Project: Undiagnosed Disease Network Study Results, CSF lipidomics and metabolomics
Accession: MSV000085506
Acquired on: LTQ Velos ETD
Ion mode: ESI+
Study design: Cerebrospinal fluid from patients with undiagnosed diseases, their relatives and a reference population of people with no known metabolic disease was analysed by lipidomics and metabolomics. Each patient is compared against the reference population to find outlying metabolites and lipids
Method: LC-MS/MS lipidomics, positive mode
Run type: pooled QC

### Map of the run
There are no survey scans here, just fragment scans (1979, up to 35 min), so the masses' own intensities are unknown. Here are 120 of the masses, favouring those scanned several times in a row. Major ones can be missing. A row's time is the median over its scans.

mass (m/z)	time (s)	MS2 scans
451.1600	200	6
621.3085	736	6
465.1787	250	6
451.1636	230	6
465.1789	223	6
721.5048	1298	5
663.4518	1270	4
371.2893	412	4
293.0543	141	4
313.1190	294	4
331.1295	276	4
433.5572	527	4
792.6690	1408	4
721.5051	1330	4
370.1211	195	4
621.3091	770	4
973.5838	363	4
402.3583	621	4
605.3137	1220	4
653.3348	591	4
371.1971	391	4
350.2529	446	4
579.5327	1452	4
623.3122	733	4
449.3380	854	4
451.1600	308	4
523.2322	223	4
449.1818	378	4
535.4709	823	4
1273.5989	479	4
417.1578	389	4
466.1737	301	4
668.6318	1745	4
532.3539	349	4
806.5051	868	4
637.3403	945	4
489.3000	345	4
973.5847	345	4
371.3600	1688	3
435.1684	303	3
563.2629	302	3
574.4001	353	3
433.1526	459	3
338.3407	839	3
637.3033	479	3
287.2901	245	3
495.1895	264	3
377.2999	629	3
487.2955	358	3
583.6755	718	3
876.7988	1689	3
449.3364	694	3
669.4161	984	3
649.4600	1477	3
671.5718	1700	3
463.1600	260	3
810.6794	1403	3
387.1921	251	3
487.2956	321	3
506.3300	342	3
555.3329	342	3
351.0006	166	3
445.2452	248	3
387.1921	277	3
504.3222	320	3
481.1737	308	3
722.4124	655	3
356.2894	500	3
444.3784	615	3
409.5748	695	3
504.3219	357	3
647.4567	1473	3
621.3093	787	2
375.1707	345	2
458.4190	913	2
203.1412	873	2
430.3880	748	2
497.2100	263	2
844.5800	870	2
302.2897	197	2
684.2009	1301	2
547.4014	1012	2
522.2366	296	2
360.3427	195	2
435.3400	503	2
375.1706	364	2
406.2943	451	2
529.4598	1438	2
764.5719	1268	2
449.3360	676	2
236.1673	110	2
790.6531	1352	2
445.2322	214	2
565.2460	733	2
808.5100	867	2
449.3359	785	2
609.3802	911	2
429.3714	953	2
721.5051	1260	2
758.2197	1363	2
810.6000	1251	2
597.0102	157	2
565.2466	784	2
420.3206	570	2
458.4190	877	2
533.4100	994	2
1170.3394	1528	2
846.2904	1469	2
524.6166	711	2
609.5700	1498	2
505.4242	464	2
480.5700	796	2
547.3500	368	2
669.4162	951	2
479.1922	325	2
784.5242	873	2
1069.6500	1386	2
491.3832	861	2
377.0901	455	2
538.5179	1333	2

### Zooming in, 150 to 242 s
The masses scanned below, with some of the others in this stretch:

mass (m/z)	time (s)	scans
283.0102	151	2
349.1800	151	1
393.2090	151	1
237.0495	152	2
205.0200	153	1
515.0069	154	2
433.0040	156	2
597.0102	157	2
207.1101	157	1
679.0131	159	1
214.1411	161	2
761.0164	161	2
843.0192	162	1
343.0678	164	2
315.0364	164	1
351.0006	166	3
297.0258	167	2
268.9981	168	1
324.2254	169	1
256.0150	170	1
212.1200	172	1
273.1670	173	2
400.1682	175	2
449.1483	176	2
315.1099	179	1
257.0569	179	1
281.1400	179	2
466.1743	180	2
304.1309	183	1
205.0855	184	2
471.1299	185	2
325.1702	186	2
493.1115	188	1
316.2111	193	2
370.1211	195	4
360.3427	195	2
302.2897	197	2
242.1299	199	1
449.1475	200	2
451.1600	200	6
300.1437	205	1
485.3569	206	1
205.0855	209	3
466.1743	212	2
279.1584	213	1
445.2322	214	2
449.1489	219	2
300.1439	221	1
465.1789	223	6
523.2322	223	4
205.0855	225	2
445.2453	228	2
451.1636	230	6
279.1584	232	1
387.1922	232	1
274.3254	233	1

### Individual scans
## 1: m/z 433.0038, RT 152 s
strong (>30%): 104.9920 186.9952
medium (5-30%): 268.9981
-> Probably not a sample metabolite as such: salt cluster ion, C10H15O10Na6+. Confidence 0.87.

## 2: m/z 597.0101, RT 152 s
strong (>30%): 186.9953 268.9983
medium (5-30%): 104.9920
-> Probably not a sample metabolite as such: salt cluster ion, C14H21O14Na8+. Confidence 0.94.

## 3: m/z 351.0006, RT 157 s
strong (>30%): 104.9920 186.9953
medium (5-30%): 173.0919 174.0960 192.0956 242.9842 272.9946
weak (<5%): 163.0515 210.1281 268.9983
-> Probably not a sample metabolite as such: salt cluster ion, C8H12O8Na5+. Confidence 0.97.

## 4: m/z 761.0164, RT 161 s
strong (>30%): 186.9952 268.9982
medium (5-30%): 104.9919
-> Probably not a sample metabolite as such: salt cluster ion, C18H27O18Na10+. Confidence 0.85.

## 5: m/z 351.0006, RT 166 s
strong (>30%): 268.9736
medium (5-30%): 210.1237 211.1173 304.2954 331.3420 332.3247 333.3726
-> Probably not a sample metabolite as such: salt cluster ion, C8H12O8Na5+. A better scan would help confirm this. Confidence 0.95.

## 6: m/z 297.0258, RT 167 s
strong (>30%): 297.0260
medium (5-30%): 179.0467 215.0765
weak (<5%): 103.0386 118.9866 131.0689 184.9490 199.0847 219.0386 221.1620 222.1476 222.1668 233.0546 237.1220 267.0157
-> Precursor loses CH2O to 267.0157. By mass alone: 103.0386 C4H7O3+.

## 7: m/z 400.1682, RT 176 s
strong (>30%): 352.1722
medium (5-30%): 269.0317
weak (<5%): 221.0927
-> Ion formula C21H26N3O3S+; adduct and structure open. A better scan would help confirm this.

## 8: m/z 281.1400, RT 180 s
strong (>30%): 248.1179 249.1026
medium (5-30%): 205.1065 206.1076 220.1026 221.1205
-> Precursor loses C2H4O2 to 221.1205, C2H5NO2 to 206.1076.

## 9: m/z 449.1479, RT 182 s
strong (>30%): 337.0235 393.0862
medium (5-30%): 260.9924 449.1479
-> Precursor loses C4H8 to 393.0862. Ranked ion formulas (unconfirmed): C19H31O8P2+, score 0.33.

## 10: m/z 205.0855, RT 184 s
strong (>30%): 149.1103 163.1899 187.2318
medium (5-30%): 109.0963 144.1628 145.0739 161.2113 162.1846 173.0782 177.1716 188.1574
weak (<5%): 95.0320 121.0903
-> Best ion formula, uncertain: C12H13O3+. A better scan would help confirm this. Much of the strong signal is not assigned to this ion.

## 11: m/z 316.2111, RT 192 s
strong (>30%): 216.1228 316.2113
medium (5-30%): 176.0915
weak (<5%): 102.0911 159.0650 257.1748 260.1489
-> Likely formula C16H29NO5 ([M+H]+, ion C16H30NO5+). Confidence 0.76.
Ranked candidates for C16H29NO5 [M+H]+:
0.37 COC(=O)CCC(=O)OCCN1C(C)(C)CC(O)CC1(C)C
0.17 C=C(CC(=O)OC)OOCCN1C(C)(C)CC(O)CC1(C)C
0.46 something else
Peak assignments:
316.2113 C16H30NO5+ precursor
260.1489 C12H22NO5+ (loss of C4H8)
257.1748 C14H25O4+ (loss of C2H5NO)
216.1228 C10H18NO4+
176.0915 C7H14NO4+
159.0650 C7H11O4+
102.0911 C5H12NO+

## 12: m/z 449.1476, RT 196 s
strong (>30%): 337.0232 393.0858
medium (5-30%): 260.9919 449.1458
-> Precursor loses C4H8 to 393.0858. Ranked ion formulas (unconfirmed): C19H31O8P2+, score 0.44; C24H27NaO5P+, score 0.10.

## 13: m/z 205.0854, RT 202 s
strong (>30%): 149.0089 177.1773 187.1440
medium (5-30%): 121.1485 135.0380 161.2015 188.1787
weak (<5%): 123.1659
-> Best ion formula, uncertain: C12H13O3+. A better scan would help confirm this. Much of the strong signal is not assigned to this ion.

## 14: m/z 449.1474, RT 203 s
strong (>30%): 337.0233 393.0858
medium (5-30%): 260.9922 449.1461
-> Precursor loses C4H8 to 393.0858. Ranked ion formulas (unconfirmed): C20H25N4O6S+, score 0.68. Top candidate: [M+H]+ of C20H24N4O6S. Under C20H25N4O6S+: fragments: 393.0858 C16H17N4O6S+, 337.0233 C12H9N4O6S+, 260.9922 C6H5N4O6S+.

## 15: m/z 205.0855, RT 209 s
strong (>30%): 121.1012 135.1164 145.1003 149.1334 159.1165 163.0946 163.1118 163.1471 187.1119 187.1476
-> Best ion formula, uncertain: C12H13O3+. A better scan would help confirm this.

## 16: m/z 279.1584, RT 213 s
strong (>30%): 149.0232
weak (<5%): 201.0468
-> Likely formula C16H22O4 ([M+H]+, ion C16H23O4+). Confidence 0.78. Likely class: Benzene and substituted derivatives.
Ranked candidates for C16H22O4 [M+H]+:
0.30 Dibutyl phthalate, CCCCOC(=O)c1ccccc1C(=O)OCCCC
0.09 Diisobutyl phthalate, CC(C)COC(=O)c1ccccc1C(=O)OCC(C)C
0.07 Octyl hydrogen phthalate, CCCCCCCCOC(=O)c1ccccc1C(=O)O
0.54 something else
Peak assignments:
149.0232 C8H5O3+

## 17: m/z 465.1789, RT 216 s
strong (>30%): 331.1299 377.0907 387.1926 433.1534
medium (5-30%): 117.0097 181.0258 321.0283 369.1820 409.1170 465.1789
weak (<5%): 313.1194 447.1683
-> Precursor loses CH4O to 433.1534, C4H8 to 409.1170. Ranked ion formulas (unconfirmed): C20H35O8P2+, score 0.68. Top candidate: [M+H]+ of C20H34O8P2. Under C20H35O8P2+: peaks explained: 447.1683 C20H33O7P2+, 433.1534 C19H31O7P2+, 409.1170 C16H27O8P2+, 377.0907 C15H23O7P2+, 369.1820 C19H30O5P+, 321.0283 C11H15O7P2+, 313.1194 C15H22O5P+, 181.0258 C5H10O5P+.

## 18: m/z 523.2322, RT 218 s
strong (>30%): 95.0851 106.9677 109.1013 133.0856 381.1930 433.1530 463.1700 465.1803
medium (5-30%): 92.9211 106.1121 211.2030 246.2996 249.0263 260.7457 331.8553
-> By mass alone: 133.0856 C6H13O3+, 109.1013 C8H13+, 95.0851 C7H11+. Commonly read as 133.0856 (polyethylene glycol unit), though other structures fit.

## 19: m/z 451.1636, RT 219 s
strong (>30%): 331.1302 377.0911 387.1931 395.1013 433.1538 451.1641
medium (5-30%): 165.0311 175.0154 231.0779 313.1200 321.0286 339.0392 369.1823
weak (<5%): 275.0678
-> Precursor loses H2O to 433.1538, C4H8 to 395.1013. Ranked ion formulas (unconfirmed): C19H33O8P2+, score 0.50.

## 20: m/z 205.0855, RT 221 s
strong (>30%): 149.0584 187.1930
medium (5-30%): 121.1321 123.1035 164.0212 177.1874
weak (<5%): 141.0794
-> Best ion formula, uncertain: C12H13O3+. A better scan would help confirm this. Much of the strong signal is not assigned to this ion.

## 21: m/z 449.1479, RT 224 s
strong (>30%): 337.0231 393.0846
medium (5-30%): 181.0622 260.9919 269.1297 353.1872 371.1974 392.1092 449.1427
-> Ranked ion formulas (unconfirmed): C19H31O8P2+, score 0.28; C24H27NaO5P+, score 0.16.

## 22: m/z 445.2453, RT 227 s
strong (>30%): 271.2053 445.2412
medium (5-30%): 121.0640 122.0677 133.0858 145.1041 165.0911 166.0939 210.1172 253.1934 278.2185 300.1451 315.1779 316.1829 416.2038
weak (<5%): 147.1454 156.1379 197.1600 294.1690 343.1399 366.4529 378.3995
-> By mass alone: 165.0911 C10H13O2+, 133.0858 C6H13O3+. Commonly read as 133.0858 (polyethylene glycol unit), though other structures fit.

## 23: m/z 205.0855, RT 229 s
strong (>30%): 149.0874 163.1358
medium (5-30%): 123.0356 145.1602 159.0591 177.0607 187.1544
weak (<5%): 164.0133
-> Best ion formula, uncertain: C12H13O3+. A better scan would help confirm this. Much of the strong signal is not assigned to this ion.

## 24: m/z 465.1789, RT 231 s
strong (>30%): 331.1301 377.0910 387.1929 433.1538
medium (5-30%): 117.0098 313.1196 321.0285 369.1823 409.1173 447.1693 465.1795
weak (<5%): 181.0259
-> Precursor loses CH4O to 433.1538, C4H8 to 409.1173. Ranked ion formulas (unconfirmed): C20H35O8P2+, score 0.66. Top candidate: [M+H]+ of C20H34O8P2. Under C20H35O8P2+: peaks explained: 447.1693 C20H33O7P2+, 433.1538 C19H31O7P2+, 409.1173 C16H27O8P2+, 377.0910 C15H23O7P2+, 369.1823 C19H30O5P+, 321.0285 C11H15O7P2+, 313.1196 C15H22O5P+, 181.0259 C5H10O5P+.

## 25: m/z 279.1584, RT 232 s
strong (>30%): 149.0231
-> [M+H]+ of C16H22O4; a weak lead is Dibutyl phthalate, CCCCOC(=O)c1ccccc1C(=O)OCCCC or something close to it. Confidence 0.51. Likely class: Benzene and substituted derivatives.
Peak assignments:
149.0231 C8H5O3+

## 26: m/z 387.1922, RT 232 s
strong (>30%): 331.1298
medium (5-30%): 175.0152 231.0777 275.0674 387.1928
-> Precursor loses C4H8 to 331.1298. Ranked ion formulas (unconfirmed): C19H32O6P+, score 0.56. Under C19H32O6P+: fragments: 331.1298 C15H24O6P+, 275.0674 C11H16O6P+, 231.0777 C10H16O4P+, 175.0152 C6H8O4P+.

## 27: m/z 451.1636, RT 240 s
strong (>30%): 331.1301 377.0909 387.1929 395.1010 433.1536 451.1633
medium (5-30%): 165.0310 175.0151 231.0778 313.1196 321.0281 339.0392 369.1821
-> Precursor loses H2O to 433.1536, C4H8 to 395.1010. Ranked ion formulas (unconfirmed): C19H33O8P2+, score 0.55. Top candidate: [M+H]+ of C19H32O8P2. Under C19H33O8P2+: fragments: 433.1536 C19H31O7P2+, 395.1010 C15H25O8P2+, 377.0909 C15H23O7P2+, 369.1821 C19H30O5P+, 339.0392 C11H17O8P2+, 321.0281 C11H15O7P2+, 313.1196 C15H22O5P+, 231.0778 C10H16O4P+, 175.0151 C6H8O4P+, 165.0310 C5H10O4P+.

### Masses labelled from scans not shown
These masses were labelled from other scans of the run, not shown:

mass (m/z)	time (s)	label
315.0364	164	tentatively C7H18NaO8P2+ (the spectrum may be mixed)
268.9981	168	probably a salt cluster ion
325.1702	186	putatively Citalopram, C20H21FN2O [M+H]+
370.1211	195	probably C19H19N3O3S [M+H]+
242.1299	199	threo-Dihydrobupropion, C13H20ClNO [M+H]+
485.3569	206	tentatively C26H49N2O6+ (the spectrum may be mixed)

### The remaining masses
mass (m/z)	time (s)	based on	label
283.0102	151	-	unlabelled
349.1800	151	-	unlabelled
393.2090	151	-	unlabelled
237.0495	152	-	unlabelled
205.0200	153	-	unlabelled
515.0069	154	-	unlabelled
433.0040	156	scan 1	probably a salt cluster ion
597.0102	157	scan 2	probably a salt cluster ion
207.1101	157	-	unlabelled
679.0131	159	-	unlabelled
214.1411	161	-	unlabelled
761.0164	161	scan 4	probably a salt cluster ion
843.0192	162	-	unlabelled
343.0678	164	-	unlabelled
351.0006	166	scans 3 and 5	probably a salt cluster ion
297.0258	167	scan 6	unlabelled
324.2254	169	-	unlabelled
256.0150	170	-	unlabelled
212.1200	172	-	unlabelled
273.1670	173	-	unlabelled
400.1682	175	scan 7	probably C21H26N3O3S+
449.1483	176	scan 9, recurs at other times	unlabelled (perhaps background, or a peak's tail)
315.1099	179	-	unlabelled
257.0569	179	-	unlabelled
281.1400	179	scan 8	unlabelled
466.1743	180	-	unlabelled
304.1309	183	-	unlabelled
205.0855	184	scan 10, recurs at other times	tentatively C12H13O3+ (the spectrum may be mixed) (perhaps background, or a peak's tail)
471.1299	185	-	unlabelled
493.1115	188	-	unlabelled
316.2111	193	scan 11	probably C16H29NO5 [M+H]+
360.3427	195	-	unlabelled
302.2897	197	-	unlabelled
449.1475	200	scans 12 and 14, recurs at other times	unlabelled (perhaps background, or a peak's tail)
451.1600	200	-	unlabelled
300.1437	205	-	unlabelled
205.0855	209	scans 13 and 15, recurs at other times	tentatively C12H13O3+ (the spectrum may be mixed) (perhaps background, or a peak's tail)
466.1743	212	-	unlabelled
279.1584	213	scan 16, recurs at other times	probably C16H22O4 [M+H]+ (perhaps background, or a peak's tail)
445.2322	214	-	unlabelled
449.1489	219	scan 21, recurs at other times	unlabelled (perhaps background, or a peak's tail)
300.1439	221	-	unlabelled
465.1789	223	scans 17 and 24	unlabelled
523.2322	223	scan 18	unlabelled
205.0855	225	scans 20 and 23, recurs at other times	tentatively C12H13O3+ (the spectrum may be mixed) (perhaps background, or a peak's tail)
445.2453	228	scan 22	unlabelled
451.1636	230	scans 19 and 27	unlabelled
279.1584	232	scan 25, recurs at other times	tentatively Dibutyl phthalate or an isomer, C16H22O4 [M+H]+, usually a lab contaminant (perhaps background, or a peak's tail)
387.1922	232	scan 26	unlabelled
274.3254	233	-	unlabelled